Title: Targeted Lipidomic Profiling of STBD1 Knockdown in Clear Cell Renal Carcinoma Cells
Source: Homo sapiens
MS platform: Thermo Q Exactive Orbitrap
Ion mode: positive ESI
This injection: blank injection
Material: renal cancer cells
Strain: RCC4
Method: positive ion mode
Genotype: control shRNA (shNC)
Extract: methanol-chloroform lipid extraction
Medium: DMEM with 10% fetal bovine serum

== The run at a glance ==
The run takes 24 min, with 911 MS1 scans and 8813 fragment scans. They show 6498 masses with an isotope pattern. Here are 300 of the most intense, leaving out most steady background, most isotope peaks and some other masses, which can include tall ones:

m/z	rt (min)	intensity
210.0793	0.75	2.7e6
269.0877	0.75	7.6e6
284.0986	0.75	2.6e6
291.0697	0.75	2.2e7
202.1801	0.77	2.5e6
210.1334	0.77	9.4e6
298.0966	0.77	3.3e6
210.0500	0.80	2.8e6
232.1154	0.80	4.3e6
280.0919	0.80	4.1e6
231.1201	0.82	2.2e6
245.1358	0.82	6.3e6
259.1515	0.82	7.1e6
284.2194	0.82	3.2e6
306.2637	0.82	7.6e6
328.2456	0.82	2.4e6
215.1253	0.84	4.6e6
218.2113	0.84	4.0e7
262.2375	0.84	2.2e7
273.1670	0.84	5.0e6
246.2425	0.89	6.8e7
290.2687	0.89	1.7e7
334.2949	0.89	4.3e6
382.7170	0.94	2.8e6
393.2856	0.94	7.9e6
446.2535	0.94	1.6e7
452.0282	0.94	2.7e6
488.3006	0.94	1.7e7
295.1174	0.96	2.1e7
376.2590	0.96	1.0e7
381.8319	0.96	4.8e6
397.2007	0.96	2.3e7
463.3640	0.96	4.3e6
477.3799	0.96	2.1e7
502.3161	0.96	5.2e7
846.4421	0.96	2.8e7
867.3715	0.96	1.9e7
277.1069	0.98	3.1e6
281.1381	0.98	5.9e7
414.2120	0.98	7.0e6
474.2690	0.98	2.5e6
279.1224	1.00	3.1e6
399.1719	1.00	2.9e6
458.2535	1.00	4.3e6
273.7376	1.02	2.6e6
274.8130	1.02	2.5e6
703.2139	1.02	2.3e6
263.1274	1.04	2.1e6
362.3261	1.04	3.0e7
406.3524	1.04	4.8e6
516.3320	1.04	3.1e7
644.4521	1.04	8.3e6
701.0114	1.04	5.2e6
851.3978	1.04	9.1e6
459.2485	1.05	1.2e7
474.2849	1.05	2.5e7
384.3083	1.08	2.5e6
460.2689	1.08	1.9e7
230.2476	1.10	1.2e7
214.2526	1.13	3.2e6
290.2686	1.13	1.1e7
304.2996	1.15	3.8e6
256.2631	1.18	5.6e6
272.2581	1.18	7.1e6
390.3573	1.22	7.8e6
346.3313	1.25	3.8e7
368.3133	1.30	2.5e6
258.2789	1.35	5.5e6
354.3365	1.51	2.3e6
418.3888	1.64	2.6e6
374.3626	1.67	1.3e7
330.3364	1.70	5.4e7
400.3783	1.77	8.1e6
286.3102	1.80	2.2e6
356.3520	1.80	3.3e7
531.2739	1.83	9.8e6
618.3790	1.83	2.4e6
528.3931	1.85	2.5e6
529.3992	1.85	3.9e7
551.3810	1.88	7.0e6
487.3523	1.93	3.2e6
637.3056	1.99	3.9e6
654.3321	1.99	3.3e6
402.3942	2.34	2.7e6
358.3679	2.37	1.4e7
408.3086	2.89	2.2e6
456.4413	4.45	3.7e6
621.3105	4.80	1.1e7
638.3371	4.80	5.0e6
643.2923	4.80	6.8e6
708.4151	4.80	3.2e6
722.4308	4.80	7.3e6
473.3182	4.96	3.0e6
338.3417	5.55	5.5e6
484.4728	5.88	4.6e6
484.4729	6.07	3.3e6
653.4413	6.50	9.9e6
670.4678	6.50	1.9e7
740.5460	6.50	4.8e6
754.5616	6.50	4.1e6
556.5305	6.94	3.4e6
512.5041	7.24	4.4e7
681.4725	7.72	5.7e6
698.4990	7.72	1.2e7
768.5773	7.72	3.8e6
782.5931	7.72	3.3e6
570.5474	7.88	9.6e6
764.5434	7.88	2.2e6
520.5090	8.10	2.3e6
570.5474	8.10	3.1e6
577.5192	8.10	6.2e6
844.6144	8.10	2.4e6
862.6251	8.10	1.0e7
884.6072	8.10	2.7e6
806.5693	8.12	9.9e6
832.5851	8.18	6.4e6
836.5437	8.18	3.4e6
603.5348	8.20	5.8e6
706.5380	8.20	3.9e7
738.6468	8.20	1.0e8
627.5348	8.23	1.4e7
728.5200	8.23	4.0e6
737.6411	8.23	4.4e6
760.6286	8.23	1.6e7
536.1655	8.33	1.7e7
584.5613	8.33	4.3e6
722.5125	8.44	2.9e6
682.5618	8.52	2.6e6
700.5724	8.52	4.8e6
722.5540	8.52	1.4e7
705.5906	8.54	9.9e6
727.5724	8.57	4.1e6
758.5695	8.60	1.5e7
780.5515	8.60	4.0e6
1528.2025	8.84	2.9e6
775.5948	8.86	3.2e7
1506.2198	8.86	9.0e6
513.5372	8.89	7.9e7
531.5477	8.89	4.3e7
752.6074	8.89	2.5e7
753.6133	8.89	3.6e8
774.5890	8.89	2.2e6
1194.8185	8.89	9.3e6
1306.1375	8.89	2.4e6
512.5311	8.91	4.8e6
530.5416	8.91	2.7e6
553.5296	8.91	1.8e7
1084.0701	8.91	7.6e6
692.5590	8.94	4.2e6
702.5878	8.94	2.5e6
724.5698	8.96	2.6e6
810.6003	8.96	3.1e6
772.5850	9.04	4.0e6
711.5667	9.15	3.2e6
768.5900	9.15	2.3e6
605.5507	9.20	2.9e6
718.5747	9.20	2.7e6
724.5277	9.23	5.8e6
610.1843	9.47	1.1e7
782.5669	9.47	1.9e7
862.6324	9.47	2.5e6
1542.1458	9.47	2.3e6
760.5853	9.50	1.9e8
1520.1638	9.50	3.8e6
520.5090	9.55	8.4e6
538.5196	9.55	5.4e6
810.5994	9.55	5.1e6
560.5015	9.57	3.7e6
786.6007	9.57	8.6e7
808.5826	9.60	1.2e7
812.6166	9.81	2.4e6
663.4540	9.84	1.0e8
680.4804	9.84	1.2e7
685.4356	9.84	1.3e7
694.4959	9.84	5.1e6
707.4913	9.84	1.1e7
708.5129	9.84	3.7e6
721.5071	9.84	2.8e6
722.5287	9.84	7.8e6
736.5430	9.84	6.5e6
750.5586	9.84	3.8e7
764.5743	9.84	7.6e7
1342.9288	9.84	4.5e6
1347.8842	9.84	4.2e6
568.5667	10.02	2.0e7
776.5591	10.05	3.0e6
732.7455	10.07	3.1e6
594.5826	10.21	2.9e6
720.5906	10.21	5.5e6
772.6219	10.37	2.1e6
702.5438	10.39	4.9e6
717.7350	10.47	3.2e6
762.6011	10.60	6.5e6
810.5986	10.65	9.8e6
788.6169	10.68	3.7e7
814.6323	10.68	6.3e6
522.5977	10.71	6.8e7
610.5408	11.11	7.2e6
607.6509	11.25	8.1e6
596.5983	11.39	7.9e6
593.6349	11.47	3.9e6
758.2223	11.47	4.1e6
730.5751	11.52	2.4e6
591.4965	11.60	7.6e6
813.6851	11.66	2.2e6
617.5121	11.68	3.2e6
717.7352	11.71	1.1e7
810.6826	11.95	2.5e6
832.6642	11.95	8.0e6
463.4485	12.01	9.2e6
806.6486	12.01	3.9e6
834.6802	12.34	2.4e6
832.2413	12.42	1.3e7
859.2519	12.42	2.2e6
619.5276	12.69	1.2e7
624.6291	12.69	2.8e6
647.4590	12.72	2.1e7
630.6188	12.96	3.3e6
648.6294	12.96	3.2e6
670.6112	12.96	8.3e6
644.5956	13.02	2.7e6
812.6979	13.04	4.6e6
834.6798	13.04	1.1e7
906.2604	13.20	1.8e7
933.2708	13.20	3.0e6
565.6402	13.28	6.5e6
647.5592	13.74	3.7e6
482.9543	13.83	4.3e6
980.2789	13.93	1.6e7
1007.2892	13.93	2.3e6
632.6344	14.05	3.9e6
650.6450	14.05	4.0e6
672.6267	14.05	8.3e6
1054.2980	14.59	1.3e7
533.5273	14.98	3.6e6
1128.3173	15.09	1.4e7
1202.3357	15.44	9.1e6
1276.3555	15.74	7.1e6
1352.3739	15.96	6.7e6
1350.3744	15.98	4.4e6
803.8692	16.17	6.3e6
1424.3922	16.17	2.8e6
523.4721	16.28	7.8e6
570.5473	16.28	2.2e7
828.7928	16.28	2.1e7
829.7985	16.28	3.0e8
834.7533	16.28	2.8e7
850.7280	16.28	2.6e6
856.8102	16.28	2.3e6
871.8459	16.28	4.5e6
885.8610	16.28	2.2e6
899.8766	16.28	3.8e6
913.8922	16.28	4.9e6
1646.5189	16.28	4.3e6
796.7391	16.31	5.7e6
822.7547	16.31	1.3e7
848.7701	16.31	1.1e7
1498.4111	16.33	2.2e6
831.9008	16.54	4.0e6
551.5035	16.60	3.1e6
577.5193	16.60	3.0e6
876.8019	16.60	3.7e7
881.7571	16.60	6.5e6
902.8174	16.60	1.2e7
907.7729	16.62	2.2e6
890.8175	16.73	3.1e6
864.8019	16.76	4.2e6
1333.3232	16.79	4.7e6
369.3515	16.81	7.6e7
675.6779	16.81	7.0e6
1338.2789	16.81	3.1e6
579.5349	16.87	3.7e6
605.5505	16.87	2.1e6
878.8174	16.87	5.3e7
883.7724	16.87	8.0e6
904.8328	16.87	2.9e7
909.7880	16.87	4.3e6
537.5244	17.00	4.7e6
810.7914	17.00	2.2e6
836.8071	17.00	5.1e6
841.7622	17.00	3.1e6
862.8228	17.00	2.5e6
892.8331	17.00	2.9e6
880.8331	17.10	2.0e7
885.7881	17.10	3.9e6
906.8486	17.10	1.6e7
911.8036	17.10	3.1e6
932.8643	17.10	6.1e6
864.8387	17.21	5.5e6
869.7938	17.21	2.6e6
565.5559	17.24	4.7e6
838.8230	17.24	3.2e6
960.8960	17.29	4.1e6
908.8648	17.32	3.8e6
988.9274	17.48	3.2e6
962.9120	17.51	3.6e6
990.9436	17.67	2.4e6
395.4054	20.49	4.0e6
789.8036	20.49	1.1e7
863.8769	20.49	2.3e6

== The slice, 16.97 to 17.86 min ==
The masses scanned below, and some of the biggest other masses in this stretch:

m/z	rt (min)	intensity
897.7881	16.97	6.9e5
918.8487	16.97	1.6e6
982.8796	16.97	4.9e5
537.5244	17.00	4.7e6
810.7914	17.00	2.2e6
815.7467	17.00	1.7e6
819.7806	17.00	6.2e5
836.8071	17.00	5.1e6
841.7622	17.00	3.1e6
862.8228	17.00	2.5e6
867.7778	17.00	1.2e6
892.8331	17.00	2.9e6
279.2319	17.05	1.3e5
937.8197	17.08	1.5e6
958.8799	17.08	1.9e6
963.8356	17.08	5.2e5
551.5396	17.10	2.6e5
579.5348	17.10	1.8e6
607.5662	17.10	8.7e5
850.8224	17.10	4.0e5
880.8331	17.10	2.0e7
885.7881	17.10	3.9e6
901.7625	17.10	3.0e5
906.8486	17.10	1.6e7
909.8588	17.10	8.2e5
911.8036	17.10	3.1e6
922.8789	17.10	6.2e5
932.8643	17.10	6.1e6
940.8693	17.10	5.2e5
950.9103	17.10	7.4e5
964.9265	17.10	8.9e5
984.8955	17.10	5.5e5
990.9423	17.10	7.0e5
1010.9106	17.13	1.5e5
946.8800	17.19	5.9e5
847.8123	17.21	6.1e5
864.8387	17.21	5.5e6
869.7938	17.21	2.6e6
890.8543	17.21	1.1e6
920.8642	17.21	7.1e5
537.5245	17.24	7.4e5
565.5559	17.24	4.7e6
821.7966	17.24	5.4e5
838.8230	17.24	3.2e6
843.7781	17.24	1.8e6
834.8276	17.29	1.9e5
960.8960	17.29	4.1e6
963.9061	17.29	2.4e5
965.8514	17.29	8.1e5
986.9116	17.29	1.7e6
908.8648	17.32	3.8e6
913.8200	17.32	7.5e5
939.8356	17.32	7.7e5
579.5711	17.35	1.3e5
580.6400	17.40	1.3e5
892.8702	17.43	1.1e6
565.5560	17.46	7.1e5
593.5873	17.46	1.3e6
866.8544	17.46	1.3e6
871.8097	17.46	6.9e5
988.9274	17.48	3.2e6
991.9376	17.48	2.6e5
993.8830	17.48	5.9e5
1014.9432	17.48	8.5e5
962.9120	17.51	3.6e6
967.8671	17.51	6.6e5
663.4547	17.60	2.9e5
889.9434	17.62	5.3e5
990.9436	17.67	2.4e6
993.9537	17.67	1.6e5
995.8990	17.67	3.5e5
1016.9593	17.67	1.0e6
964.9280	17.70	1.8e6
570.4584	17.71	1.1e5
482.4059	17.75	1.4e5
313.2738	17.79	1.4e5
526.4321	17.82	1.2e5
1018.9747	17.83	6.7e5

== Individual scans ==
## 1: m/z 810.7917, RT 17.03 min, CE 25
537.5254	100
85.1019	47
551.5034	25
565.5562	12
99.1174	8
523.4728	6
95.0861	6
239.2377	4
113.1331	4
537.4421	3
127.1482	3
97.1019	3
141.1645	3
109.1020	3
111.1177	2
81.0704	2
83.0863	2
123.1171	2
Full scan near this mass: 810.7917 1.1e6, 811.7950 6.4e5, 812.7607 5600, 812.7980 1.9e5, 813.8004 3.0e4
Level 3: C51H100O5 | [M+NH4]+ | TG O-48:0 or isomer.
Peaks:
  m/z 537.5254 C35H69O3+
  m/z 239.2377 C16H31O+
  m/z 141.1645 C10H21+
  m/z 127.1482 C9H19+
  m/z 123.1171 C9H15+
  m/z 113.1331 C8H17+
  m/z 109.1020 C8H13+
  m/z 99.1174 C7H15+
  m/z 95.0861 C7H11+
  m/z 85.1019 C6H13+
  m/z 83.0863 C6H11+

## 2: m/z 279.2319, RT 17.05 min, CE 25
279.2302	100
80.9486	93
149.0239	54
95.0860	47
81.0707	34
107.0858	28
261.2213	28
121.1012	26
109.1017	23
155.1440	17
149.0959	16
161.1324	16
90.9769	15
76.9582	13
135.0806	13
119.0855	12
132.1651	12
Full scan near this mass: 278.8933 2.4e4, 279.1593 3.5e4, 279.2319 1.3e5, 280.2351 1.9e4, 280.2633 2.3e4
Low-mass fragments fit 155.1440 C10H19O+, 109.1017 C8H13+, 107.0858 C8H11+, 95.0860 C7H11+, 81.0707 C6H9+.

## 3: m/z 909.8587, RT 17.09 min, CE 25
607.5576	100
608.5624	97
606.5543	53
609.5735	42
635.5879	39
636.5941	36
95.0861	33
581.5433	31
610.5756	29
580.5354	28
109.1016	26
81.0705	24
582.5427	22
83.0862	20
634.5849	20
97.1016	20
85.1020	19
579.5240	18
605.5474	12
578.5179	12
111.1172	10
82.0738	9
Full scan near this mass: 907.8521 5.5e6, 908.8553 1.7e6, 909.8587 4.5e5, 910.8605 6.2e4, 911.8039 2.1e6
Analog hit: TG 52:0 | [M+NH4]+ | delta +29.0265 | +CH3N. Ion C56H113N2O6+, neutral C56H109NO6. The link is tentative.
Peaks:
  m/z 111.1172 C8H15+
  m/z 109.1016 C8H13+
  m/z 97.1016 C7H13+
  m/z 95.0861 C7H11+

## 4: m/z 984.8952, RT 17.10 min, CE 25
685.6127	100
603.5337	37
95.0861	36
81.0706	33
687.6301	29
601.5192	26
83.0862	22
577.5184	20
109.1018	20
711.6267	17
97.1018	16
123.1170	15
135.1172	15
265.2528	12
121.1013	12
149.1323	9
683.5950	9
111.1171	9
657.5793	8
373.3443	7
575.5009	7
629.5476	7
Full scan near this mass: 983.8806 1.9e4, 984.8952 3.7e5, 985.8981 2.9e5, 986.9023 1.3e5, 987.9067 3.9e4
[M+NH4]+ of TG 60:4, C63H114O6 (rule-based lipid annotation). Only the total of carbons and double bonds is known.
Peaks:
  m/z 687.6301 C45H83O4+
  m/z 149.1323 C11H17+
  m/z 135.1172 C10H15+
  m/z 123.1170 C9H15+
  m/z 121.1013 C9H13+
  m/z 111.1171 C8H15+
  m/z 109.1018 C8H13+
  m/z 97.1018 C7H13+
  m/z 95.0861 C7H11+
  m/z 83.0862 C6H11+
  m/z 81.0706 C6H9+

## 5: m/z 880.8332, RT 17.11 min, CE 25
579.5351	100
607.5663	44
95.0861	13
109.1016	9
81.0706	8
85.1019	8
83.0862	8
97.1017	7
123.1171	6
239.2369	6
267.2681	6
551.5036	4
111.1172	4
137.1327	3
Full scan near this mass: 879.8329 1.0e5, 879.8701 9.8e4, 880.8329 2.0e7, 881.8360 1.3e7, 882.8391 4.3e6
[M+NH4]+ of TG 52:0, C55H106O6 (rule-based lipid annotation).
Peaks:
  m/z 123.1171 C9H15+
  m/z 109.1016 C8H13+
  m/z 97.1017 C7H13+
  m/z 95.0861 C7H11+
  m/z 85.1019 C6H13+
  m/z 83.0862 C6H11+
  m/z 81.0706 C6H9+

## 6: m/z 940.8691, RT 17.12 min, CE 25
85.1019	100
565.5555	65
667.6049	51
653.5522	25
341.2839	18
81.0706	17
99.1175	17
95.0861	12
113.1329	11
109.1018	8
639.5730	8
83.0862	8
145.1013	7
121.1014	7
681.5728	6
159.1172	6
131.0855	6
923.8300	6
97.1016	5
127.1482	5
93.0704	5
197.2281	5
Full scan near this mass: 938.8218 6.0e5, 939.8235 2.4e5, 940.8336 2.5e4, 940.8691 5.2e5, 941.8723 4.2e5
Likely formula C61H110O5 ([M+NH4]+, ion C61H114NO5+). (p = 0.93).
Peaks:
  m/z 667.6049 C45H79O3+
  m/z 639.5730 C43H75O3+
  m/z 197.2281 C14H29+
  m/z 159.1172 C12H15+
  m/z 145.1013 C11H13+
  m/z 131.0855 C10H11+
  m/z 127.1482 C9H19+
  m/z 121.1014 C9H13+
  m/z 113.1329 C8H17+
  m/z 109.1018 C8H13+
  m/z 99.1175 C7H15+
  m/z 97.1016 C7H13+
  m/z 95.0861 C7H11+
  m/z 93.0704 C7H9+
  m/z 85.1019 C6H13+
  m/z 83.0862 C6H11+
  m/z 81.0706 C6H9+

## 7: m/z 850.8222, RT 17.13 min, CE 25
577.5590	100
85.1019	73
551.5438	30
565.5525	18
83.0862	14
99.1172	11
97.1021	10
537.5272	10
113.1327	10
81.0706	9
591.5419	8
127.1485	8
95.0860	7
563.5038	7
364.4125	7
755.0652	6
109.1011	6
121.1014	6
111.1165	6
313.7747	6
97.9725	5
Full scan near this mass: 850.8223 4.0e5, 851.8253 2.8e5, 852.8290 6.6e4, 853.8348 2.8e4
Likely formula C54H104O5 ([M+NH4]+, ion C54H108NO5+). (p = 0.98).
Peaks:
  m/z 577.5590 C38H73O3+
  m/z 551.5438 C36H71O3+
  m/z 537.5272 C35H69O3+
  m/z 127.1485 C9H19+
  m/z 121.1014 C9H13+
  m/z 113.1327 C8H17+
  m/z 111.1165 C8H15+
  m/z 109.1011 C8H13+
  m/z 99.1172 C7H15+
  m/z 97.1021 C7H13+
  m/z 95.0860 C7H11+
  m/z 85.1019 C6H13+
  m/z 83.0862 C6H11+
  m/z 81.0706 C6H9+

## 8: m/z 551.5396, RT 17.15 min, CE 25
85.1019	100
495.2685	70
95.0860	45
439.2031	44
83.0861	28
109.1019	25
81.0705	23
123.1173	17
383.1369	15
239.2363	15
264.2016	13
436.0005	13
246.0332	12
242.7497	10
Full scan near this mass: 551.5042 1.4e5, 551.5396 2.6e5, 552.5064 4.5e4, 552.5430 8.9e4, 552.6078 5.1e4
Composition C36H71O3+; not identified further. (p = 0.97).
Peaks:
  m/z 123.1173 C9H15+
  m/z 109.1019 C8H13+
  m/z 95.0860 C7H11+
  m/z 85.1019 C6H13+
  m/z 83.0861 C6H11+
  m/z 81.0705 C6H9+

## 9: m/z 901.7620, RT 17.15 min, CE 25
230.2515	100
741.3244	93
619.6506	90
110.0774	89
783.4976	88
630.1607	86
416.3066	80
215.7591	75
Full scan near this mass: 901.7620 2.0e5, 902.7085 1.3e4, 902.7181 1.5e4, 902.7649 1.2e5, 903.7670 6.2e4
Appears at about the same time as scan 5, and the two masses fit one molecule, C55H106O6, as [M+NH4]+ there and [M+K]+ here. That would make the ion C55H106KO6+.

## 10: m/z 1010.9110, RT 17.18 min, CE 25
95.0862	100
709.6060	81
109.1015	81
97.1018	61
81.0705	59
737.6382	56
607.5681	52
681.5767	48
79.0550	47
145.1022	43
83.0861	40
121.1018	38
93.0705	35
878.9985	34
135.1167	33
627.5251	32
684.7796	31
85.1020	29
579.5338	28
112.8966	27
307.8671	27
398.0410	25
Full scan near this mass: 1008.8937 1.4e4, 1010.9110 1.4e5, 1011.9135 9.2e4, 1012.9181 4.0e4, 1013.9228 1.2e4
Composition C65H120NO6+; not identified further. (p = 1.00).
Peaks:
  m/z 737.6382 C48H83NO4+•
  m/z 709.6060 C46H79NO4+•
  m/z 627.5251 C40H69NO4+•
  m/z 607.5681 C39H75O4+
  m/z 145.1022 C11H13+
  m/z 135.1167 C10H15+
  m/z 121.1018 C9H13+
  m/z 109.1015 C8H13+
  m/z 97.1018 C7H13+
  m/z 95.0862 C7H11+
  m/z 93.0705 C7H9+
  m/z 85.1020 C6H13+
  m/z 83.0861 C6H11+
  m/z 81.0705 C6H9+
  m/z 79.0550 C6H7+

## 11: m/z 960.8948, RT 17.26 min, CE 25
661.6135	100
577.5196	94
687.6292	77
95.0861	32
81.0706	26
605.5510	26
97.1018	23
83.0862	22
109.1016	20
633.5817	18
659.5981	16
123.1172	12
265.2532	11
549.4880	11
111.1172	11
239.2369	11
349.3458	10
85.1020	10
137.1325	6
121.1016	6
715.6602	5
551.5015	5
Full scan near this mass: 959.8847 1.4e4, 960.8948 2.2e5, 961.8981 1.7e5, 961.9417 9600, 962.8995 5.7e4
Level 3: TG 58:2 | C61H114O6 | [M+NH4]+.
Peaks:
  m/z 265.2532 C18H33O+
  m/z 137.1325 C10H17+
  m/z 123.1172 C9H15+
  m/z 121.1016 C9H13+
  m/z 111.1172 C8H15+
  m/z 109.1016 C8H13+
  m/z 97.1018 C7H13+
  m/z 95.0861 C7H11+
  m/z 85.1020 C6H13+
  m/z 83.0862 C6H11+
  m/z 81.0706 C6H9+

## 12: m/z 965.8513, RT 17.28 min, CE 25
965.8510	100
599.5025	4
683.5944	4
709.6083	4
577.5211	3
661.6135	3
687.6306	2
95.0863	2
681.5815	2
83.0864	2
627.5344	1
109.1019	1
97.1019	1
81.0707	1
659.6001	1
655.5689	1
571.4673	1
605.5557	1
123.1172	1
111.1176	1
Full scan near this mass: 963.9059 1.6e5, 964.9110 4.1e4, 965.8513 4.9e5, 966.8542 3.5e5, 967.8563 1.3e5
Appears at about the same time as scan 11, and the two masses fit one molecule, C61H114O6, as [M+NH4]+ there and [M+Na]+ here. So this ion is probably C61H114NaO6+.
Peaks:
  m/z 965.8510 C61H114NaO6+ (precursor)
  m/z 681.5815 C43H78NaO4+
  m/z 661.6135 C41H82NaO4+
  m/z 627.5344 C39H72NaO4+
  m/z 605.5557 C39H73O4+
  m/z 599.5025 C37H68NaO4+
  m/z 123.1172 C9H15+
  m/z 111.1176 C8H15+
  m/z 109.1019 C8H13+
  m/z 97.1019 C7H13+
  m/z 95.0863 C7H11+
  m/z 83.0864 C6H11+
  m/z 81.0707 C6H9+

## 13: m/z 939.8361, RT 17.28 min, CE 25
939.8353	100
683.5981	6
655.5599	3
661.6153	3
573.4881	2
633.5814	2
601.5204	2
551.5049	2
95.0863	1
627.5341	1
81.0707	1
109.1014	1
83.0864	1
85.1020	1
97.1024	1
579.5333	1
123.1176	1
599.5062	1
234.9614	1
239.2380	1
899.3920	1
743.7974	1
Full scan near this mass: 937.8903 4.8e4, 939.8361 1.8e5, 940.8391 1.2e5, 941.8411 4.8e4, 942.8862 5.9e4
Best ion formula, uncertain: C59H112NaO6+.
Peaks:
  m/z 939.8353 C59H112NaO6+ (precursor)
  m/z 683.5981 C43H80NaO4+
  m/z 633.5814 C39H78NaO4+
  m/z 627.5341 C39H72NaO4+
  m/z 599.5062 C37H68NaO4+
  m/z 573.4881 C35H66NaO4+
  m/z 239.2380 C16H31O+
  m/z 123.1176 C9H15+
  m/z 109.1014 C8H13+
  m/z 97.1024 C7H13+
  m/z 95.0863 C7H11+
  m/z 85.1020 C6H13+
  m/z 83.0864 C6H11+
  m/z 81.0707 C6H9+

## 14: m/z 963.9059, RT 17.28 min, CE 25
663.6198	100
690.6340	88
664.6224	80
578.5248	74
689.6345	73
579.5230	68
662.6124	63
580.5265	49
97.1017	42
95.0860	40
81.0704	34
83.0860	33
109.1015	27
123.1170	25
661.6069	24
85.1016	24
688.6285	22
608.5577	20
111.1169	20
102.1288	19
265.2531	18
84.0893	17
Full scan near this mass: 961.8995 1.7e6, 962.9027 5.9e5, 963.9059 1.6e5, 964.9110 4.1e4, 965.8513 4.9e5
Composition C60H119N2O6+; not identified further. Another ion of the same compound would help confirm this. (p = 0.97).
Peaks:
  m/z 689.6345 C44H83NO4+•
  m/z 662.6124 C42H80NO4+
  m/z 265.2531 C18H33O+
  m/z 123.1170 C9H15+
  m/z 111.1169 C8H15+
  m/z 109.1015 C8H13+
  m/z 102.1288 C6H16N+
  m/z 97.1017 C7H13+
  m/z 95.0860 C7H11+
  m/z 85.1016 C6H13+
  m/z 83.0860 C6H11+
  m/z 81.0704 C6H9+

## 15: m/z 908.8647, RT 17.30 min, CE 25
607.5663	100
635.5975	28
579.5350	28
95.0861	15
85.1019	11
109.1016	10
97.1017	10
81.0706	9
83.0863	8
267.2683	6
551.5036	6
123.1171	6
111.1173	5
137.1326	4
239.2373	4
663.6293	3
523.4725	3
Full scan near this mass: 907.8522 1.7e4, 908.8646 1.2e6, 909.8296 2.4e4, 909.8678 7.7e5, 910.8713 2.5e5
Lipid: TG 54:0 (C57H110O6, [M+NH4]+).
Peaks:
  m/z 137.1326 C10H17+
  m/z 123.1171 C9H15+
  m/z 111.1173 C8H15+
  m/z 109.1016 C8H13+
  m/z 97.1017 C7H13+
  m/z 95.0861 C7H11+
  m/z 85.1019 C6H13+
  m/z 83.0863 C6H11+
  m/z 81.0706 C6H9+

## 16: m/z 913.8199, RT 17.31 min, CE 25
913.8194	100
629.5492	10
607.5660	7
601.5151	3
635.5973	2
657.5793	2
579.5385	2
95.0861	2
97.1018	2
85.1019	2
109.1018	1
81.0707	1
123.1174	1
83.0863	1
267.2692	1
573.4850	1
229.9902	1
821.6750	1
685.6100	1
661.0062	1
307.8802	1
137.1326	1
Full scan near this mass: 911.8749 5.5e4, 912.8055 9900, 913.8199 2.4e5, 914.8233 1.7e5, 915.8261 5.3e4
Comes out with scan 15, and the two masses fit one molecule, C57H110O6, as [M+NH4]+ there and [M+Na]+ here. The ion is then C57H110NaO6+.
Peaks:
  m/z 913.8194 C57H110NaO6+ (precursor)
  m/z 635.5973 C39H80NaO4+
  m/z 629.5492 C39H74NaO4+
  m/z 607.5660 C37H76NaO4+
  m/z 579.5385 C37H71O4+
  m/z 267.2692 C18H35O+
  m/z 137.1326 C10H17+
  m/z 123.1174 C9H15+
  m/z 109.1018 C8H13+
  m/z 97.1018 C7H13+
  m/z 95.0861 C7H11+
  m/z 85.1019 C6H13+
  m/z 83.0863 C6H11+
  m/z 81.0707 C6H9+

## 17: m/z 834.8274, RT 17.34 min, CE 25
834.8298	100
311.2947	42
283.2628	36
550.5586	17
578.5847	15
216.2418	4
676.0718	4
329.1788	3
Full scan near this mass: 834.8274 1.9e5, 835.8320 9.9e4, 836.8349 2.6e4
Best ion formula, uncertain: C54H108NO4+. Another ion of the same compound would help confirm this.

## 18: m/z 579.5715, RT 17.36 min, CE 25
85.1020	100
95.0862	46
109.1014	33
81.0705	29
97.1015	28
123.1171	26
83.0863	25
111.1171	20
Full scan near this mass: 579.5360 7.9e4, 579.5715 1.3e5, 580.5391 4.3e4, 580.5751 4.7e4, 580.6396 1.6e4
Level 4: C38H74O3 | [M+H]+.
Peaks:
  m/z 123.1171 C9H15+
  m/z 111.1171 C8H15+
  m/z 109.1014 C8H13+
  m/z 97.1015 C7H13+
  m/z 95.0862 C7H11+
  m/z 85.1020 C6H13+
  m/z 83.0863 C6H11+
  m/z 81.0705 C6H9+

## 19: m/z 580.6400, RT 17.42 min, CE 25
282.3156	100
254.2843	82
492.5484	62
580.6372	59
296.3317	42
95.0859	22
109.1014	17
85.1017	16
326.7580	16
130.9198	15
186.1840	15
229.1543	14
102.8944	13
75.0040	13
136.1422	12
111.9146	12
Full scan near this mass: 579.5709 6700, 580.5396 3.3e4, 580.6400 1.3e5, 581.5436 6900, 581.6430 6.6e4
Low-mass fragments fit 109.1014 C8H13+, 95.0859 C7H11+, 85.1017 C6H13+.

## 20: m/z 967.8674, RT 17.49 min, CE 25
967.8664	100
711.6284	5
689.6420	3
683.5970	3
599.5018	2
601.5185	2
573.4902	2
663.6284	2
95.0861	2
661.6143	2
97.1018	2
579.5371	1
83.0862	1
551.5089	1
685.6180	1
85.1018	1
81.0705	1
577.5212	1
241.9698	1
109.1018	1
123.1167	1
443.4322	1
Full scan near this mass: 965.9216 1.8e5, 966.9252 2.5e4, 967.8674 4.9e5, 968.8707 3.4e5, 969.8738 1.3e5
Best ion formula, uncertain: C61H116NaO6+.
Peaks:
  m/z 967.8664 C61H116NaO6+ (precursor)
  m/z 711.6284 C45H84NaO4+
  m/z 685.6180 C45H81O4+
  m/z 683.5970 C43H80NaO4+
  m/z 663.6284 C41H84NaO4+
  m/z 601.5185 C37H70NaO4+
  m/z 123.1167 C9H15+
  m/z 109.1018 C8H13+
  m/z 97.1018 C7H13+
  m/z 95.0861 C7H11+
  m/z 85.1018 C6H13+
  m/z 83.0862 C6H11+
  m/z 81.0705 C6H9+

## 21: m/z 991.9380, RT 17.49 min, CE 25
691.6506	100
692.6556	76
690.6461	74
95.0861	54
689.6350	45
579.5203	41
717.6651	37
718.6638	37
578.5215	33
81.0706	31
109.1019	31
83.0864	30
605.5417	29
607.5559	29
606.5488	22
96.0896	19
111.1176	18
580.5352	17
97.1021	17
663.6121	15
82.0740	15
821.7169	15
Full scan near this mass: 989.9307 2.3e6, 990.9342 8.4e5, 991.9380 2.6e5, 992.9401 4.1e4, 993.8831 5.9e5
Composition C62H123N2O6+; not identified further. Another ion of the same compound would help confirm this. (p = 0.92).
Peaks:
  m/z 718.6638 C45H86N2O4+•
  m/z 717.6651 C46H87NO4+•
  m/z 689.6350 C44H83NO4+•
  m/z 606.5488 C38H72NO4+
  m/z 605.5417 C38H71NO4+•
  m/z 580.5352 C36H70NO4+
  m/z 111.1176 C8H15+
  m/z 109.1019 C8H13+
  m/z 97.1021 C7H13+
  m/z 95.0861 C7H11+
  m/z 83.0864 C6H11+
  m/z 81.0706 C6H9+

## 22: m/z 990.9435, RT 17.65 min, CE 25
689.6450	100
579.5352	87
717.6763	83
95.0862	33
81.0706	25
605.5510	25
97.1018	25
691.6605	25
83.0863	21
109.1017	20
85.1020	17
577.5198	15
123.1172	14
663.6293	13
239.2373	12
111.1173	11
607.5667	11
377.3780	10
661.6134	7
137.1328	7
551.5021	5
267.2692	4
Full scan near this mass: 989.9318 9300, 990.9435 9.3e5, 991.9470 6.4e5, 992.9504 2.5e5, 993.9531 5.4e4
Level 3: TG 60:1 | C63H120O6 | [M+NH4]+. Sum composition; the individual chains are not resolved.
Peaks:
  m/z 267.2692 C18H35O+
  m/z 239.2373 C16H31O+
  m/z 137.1328 C10H17+
  m/z 123.1172 C9H15+
  m/z 111.1173 C8H15+
  m/z 109.1017 C8H13+
  m/z 97.1018 C7H13+
  m/z 95.0862 C7H11+
  m/z 85.1020 C6H13+
  m/z 83.0863 C6H11+
  m/z 81.0706 C6H9+

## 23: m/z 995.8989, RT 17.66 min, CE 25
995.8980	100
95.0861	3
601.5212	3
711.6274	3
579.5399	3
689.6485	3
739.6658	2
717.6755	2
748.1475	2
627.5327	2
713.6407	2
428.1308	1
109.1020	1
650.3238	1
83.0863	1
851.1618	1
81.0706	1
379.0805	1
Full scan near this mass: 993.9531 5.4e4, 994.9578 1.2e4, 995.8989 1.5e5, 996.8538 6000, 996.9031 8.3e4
Appears at about the same time as scan 22, and together they fit one molecule, C63H120O6, as [M+NH4]+ there and [M+Na]+ here. So this ion is probably C63H120NaO6+.
Peaks:
  m/z 995.8980 C63H120NaO6+ (precursor)
  m/z 717.6755 C45H90NaO4+
  m/z 711.6274 C45H84NaO4+
  m/z 689.6485 C45H85O4+
  m/z 579.5399 C37H71O4+
  m/z 109.1020 C8H13+
  m/z 95.0861 C7H11+
  m/z 83.0863 C6H11+
  m/z 81.0706 C6H9+

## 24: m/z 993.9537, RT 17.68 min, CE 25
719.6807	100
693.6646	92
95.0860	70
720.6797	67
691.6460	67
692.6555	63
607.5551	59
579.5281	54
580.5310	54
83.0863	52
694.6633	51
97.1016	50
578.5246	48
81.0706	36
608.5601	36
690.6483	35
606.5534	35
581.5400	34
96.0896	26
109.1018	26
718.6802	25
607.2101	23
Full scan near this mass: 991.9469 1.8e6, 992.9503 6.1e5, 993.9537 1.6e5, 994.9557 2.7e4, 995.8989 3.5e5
Composition C62H125N2O6+; not identified further. Another ion of the same compound would help confirm this. (p = 0.95).
Peaks:
  m/z 580.5310 C36H70NO4+
  m/z 109.1018 C8H13+
  m/z 97.1016 C7H13+
  m/z 95.0860 C7H11+
  m/z 83.0863 C6H11+
  m/z 81.0706 C6H9+

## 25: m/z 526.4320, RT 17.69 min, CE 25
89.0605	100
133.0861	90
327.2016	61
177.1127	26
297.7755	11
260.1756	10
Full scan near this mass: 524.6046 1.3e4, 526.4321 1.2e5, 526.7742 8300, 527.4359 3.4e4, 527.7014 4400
Likely formula C27H56O8 ([M+NH4]+, ion C27H60NO8+). (p = 0.98). Class: Organooxygen compounds.
Structure candidates for C27H56O8 [M+NH4]+, most likely first:
  CCCCCCCCCCCCCOCCOCCOCCOCCOCCOCCOCCO (0.19)
  CCCCCCCCCCCC(C)OCCOCCOCCOCCOCCOCCOCCO (in silico) (0.10)
  none of these (0.71)

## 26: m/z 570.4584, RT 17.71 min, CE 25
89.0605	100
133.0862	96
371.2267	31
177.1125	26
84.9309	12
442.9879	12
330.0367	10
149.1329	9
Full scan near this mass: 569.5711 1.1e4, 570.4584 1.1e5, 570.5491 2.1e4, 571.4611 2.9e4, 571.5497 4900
Likely formula C29H60O9 ([M+NH4]+, ion C29H64NO9+). (p = 0.94).
Structure candidates for C29H60O9 [M+NH4]+, most likely first:
  CCCCCCCCCCCC(C)OCCOCCOCCOCCOCCOCCOCCOCCO (0.26)
  CCCCCCCCCCCCCOCCOCCOCCOCCOCCOCCOCCOCCO (0.14)
  CCCCCCCCCCC(CC)OCCOCCOCCOCCOCCOCCOCCOCCO (in silico) (0.04)
  CCCCCCC(CCCCCC)OCCOCCOCCOCCOCCOCCOCCOCCO (in silico) (0.03)
  none of these (0.53)
Peaks:
  m/z 177.1125 C8H17O4+
  m/z 149.1329 C11H17+
  m/z 133.0862 C6H13O3+
  m/z 89.0605 C4H9O2+

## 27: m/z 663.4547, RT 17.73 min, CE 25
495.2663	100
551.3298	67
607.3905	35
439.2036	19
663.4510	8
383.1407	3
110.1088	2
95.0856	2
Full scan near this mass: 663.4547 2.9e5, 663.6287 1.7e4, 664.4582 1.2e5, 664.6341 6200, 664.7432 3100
Level 2: Tris(2,4-di-tert-butylphenyl)phosphate | C42H63O4P | [M+H]+ | CC(C)(C)c1ccc(OP(=O)(Oc2ccc(C(C)(C)C)cc2C(C)(C)C)Oc2ccc(C(C)(C)C)cc2C(C)(C)C)c(C(C)(C)C)c1.
Peaks:
  m/z 663.4510 C42H64O4P+ (precursor)
  m/z 551.3298 C34H48O4P+

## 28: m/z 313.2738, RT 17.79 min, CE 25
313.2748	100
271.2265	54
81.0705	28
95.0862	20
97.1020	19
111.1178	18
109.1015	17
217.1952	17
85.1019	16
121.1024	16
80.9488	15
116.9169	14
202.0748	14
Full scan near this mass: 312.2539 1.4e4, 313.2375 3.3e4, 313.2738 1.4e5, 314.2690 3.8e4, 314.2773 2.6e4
Composition C19H37O3+; not identified further. (p = 1.00).
Peaks:
  m/z 313.2748 C19H37O3+ (precursor)
  m/z 121.1024 C9H13+
  m/z 111.1178 C8H15+
  m/z 109.1015 C8H13+
  m/z 97.1020 C7H13+
  m/z 95.0862 C7H11+
  m/z 85.1019 C6H13+
  m/z 81.0705 C6H9+

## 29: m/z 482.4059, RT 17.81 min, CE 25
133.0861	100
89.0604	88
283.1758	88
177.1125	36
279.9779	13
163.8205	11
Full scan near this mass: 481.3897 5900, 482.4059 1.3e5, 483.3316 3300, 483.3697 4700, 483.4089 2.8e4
Likely formula C25H52O7 ([M+NH4]+, ion C25H56NO7+). (p = 0.93).
Structure candidates for C25H52O7 [M+NH4]+, most likely first:
  CCCCCCCCCCCCCOCCOCCOCCOCCOCCOCCO (0.28)
  CCCCCCCCCCCC(C)OCCOCCOCCOCCOCCOCCO (in silico) (0.06)
  none of these (0.66)
Peaks:
  m/z 283.1758 C12H27O7+

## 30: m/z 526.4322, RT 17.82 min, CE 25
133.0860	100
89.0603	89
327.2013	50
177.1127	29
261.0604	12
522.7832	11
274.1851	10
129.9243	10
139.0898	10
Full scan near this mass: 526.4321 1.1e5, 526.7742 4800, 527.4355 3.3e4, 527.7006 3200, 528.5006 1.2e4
Likely formula C27H56O8 ([M+NH4]+, ion C27H60NO8+). (p = 0.96).
Structure candidates for C27H56O8 [M+NH4]+, most likely first:
  CCCCCCCCCCCCCOCCOCCOCCOCCOCCOCCOCCO (0.19)
  CCCCCCCCCCCC(C)OCCOCCOCCOCCOCCOCCOCCO (in silico) (0.10)
  none of these (0.71)

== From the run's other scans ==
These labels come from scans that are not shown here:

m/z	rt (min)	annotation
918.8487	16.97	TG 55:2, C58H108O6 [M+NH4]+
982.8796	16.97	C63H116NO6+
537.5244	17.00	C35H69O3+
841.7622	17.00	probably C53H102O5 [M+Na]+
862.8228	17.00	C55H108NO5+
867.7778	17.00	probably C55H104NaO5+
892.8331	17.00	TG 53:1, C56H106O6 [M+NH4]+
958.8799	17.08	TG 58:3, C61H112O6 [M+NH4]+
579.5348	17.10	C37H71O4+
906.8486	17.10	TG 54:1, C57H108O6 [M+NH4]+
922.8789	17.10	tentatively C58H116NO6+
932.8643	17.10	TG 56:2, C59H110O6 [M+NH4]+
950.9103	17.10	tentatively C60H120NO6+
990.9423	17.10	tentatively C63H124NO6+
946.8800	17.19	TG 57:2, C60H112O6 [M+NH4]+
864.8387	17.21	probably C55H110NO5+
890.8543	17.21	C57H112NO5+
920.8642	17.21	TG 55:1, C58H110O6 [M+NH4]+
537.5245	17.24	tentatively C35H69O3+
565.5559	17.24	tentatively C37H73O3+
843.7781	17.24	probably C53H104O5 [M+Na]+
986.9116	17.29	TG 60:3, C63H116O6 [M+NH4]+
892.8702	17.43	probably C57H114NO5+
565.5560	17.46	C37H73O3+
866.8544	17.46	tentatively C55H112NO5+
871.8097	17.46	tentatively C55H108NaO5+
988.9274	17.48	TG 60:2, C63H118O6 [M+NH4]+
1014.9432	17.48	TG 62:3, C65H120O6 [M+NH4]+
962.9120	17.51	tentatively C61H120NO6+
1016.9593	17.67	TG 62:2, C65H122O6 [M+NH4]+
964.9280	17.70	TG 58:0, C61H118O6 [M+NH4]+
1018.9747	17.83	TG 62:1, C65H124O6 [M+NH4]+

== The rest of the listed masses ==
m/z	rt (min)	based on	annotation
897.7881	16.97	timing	probably [M+Na]+ of the molecule that gives 892.8331 (TG 53:1)
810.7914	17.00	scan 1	tentatively TG O-48:0 or an isomer, C51H100O5 [M+NH4]+
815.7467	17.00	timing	probably [M+Na]+ of the molecule that gives 810.7914 (tentatively TG O-48:0 or an isomer)
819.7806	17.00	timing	probably [M+H]+ of the molecule that gives 841.7622 (C53H102O5)
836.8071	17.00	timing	probably [M+NH4]+ of the molecule that gives 841.7622 (C53H102O5)
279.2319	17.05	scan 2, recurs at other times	unknown (perhaps background, or a peak's tail)
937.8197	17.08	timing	probably [M+Na]+ of the molecule that gives 932.8643 (TG 56:2)
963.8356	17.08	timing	probably [M+Na]+ of the molecule that gives 958.8799 (TG 58:3)
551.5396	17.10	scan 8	C36H71O3+
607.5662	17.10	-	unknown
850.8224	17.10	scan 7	probably C54H104O5 [M+NH4]+
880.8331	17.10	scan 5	TG 52:0, C55H106O6 [M+NH4]+
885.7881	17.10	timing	probably [M+Na]+ of the molecule that gives 880.8331 (TG 52:0)
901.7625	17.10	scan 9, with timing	probably [M+K]+ of the molecule that gives 880.8331 (TG 52:0)
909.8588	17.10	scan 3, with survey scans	probably an isotope peak of 906.8486, and not the ion that its scan alone suggests
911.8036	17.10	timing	probably [M+Na]+ of the molecule that gives 906.8486 (TG 54:1)
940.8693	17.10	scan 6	probably C61H110O5 [M+NH4]+
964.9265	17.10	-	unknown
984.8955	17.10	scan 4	TG 60:4, C63H114O6 [M+NH4]+
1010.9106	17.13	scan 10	C65H120NO6+
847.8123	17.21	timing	probably [M+H]+ of the molecule that gives 864.8387 (C55H106O5)
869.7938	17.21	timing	probably [M+Na]+ of the molecule that gives 864.8387 (C55H106O5)
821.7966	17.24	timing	probably [M+H]+ of the molecule that gives 843.7781 (C53H104O5)
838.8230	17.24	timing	probably [M+NH4]+ of the molecule that gives 843.7781 (C53H104O5)
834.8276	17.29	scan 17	tentatively C54H108NO4+
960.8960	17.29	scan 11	TG 58:2, C61H114O6 [M+NH4]+
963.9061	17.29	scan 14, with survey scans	probably an isotope peak of 960.8960, and not the ion that its scan alone suggests
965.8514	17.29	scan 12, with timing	probably [M+Na]+ of the molecule that gives 960.8960 (TG 58:2)
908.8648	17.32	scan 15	TG 54:0, C57H110O6 [M+NH4]+
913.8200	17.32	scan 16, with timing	probably [M+Na]+ of the molecule that gives 908.8648 (TG 54:0)
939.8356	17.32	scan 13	tentatively C59H112NaO6+
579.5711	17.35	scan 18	probably C38H74O3 [M+H]+
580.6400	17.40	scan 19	unknown
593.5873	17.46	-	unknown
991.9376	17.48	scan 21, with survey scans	probably an isotope peak of 988.9274, and not the ion that its scan alone suggests
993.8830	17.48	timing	probably [M+Na]+ of the molecule that gives 988.9274 (TG 60:2)
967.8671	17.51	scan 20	tentatively C61H116NaO6+
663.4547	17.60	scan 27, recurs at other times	putatively Tris(2,4-di-tert-butylphenyl)phosphate, C42H63O4P [M+H]+, usually a lab contaminant (perhaps background, or a peak's tail)
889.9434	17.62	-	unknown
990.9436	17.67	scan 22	TG 60:1, C63H120O6 [M+NH4]+
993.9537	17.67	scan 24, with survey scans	probably an isotope peak of 990.9436, and not the ion that its scan alone suggests
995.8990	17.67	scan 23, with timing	probably [M+Na]+ of the molecule that gives 990.9436 (TG 60:1)
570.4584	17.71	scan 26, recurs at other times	probably C29H60O9 [M+NH4]+ (perhaps background, or a peak's tail)
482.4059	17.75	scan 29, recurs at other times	probably C25H52O7 [M+NH4]+ (perhaps background, or a peak's tail)
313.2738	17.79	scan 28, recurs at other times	C19H37O3+ (perhaps background, or a peak's tail)
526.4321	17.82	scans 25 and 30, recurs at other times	probably C27H56O8 [M+NH4]+ (perhaps background, or a peak's tail)

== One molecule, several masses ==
- At 17.00 min, 2 masses probably come from one molecule, TG 53:1 (C56H106O6): 892.8331 [M+NH4]+ and 897.7881 [M+Na]+.
- At 17.00 min, 2 masses probably come from one molecule, tentatively TG O-48:0 or an isomer (C51H100O5): 810.7914 [M+NH4]+ and 815.7467 [M+Na]+.
- At 17.00 min, 3 masses probably come from one molecule, C53H102O5: 841.7622 [M+Na]+, 819.7806 [M+H]+ and 836.8071 [M+NH4]+.
- At 17.08 min, 2 masses probably come from one molecule, TG 58:3 (C61H112O6): 958.8799 [M+NH4]+ and 963.8356 [M+Na]+.
- At 17.10 min, 3 masses probably come from one molecule, TG 52:0 (C55H106O6): 880.8331 [M+NH4]+, 885.7881 [M+Na]+ and 901.7625 [M+K]+.
- At 17.10 min, 2 masses probably come from one molecule, TG 54:1 (C57H108O6): 906.8486 [M+NH4]+ and 911.8036 [M+Na]+.
- At 17.10 min, 2 masses probably come from one molecule, TG 56:2 (C59H110O6): 932.8643 [M+NH4]+ and 937.8197 [M+Na]+.
- At 17.21 min, 3 masses probably come from one molecule, C55H106O5: 864.8387 [M+NH4]+, 847.8123 [M+H]+ and 869.7938 [M+Na]+.
- At 17.24 min, 3 masses probably come from one molecule, C53H104O5: 843.7781 [M+Na]+, 821.7966 [M+H]+ and 838.8230 [M+NH4]+.
- At 17.29 min, 2 masses probably come from one molecule, TG 58:2 (C61H114O6): 960.8960 [M+NH4]+ and 965.8514 [M+Na]+.
- At 17.32 min, 2 masses probably come from one molecule, TG 54:0 (C57H110O6): 908.8648 [M+NH4]+ and 913.8200 [M+Na]+.
- At 17.48 min, 2 masses probably come from one molecule, TG 60:2 (C63H118O6): 988.9274 [M+NH4]+ and 993.8830 [M+Na]+.
- At 17.67 min, 2 masses probably come from one molecule, TG 60:1 (C63H120O6): 990.9436 [M+NH4]+ and 995.8990 [M+Na]+.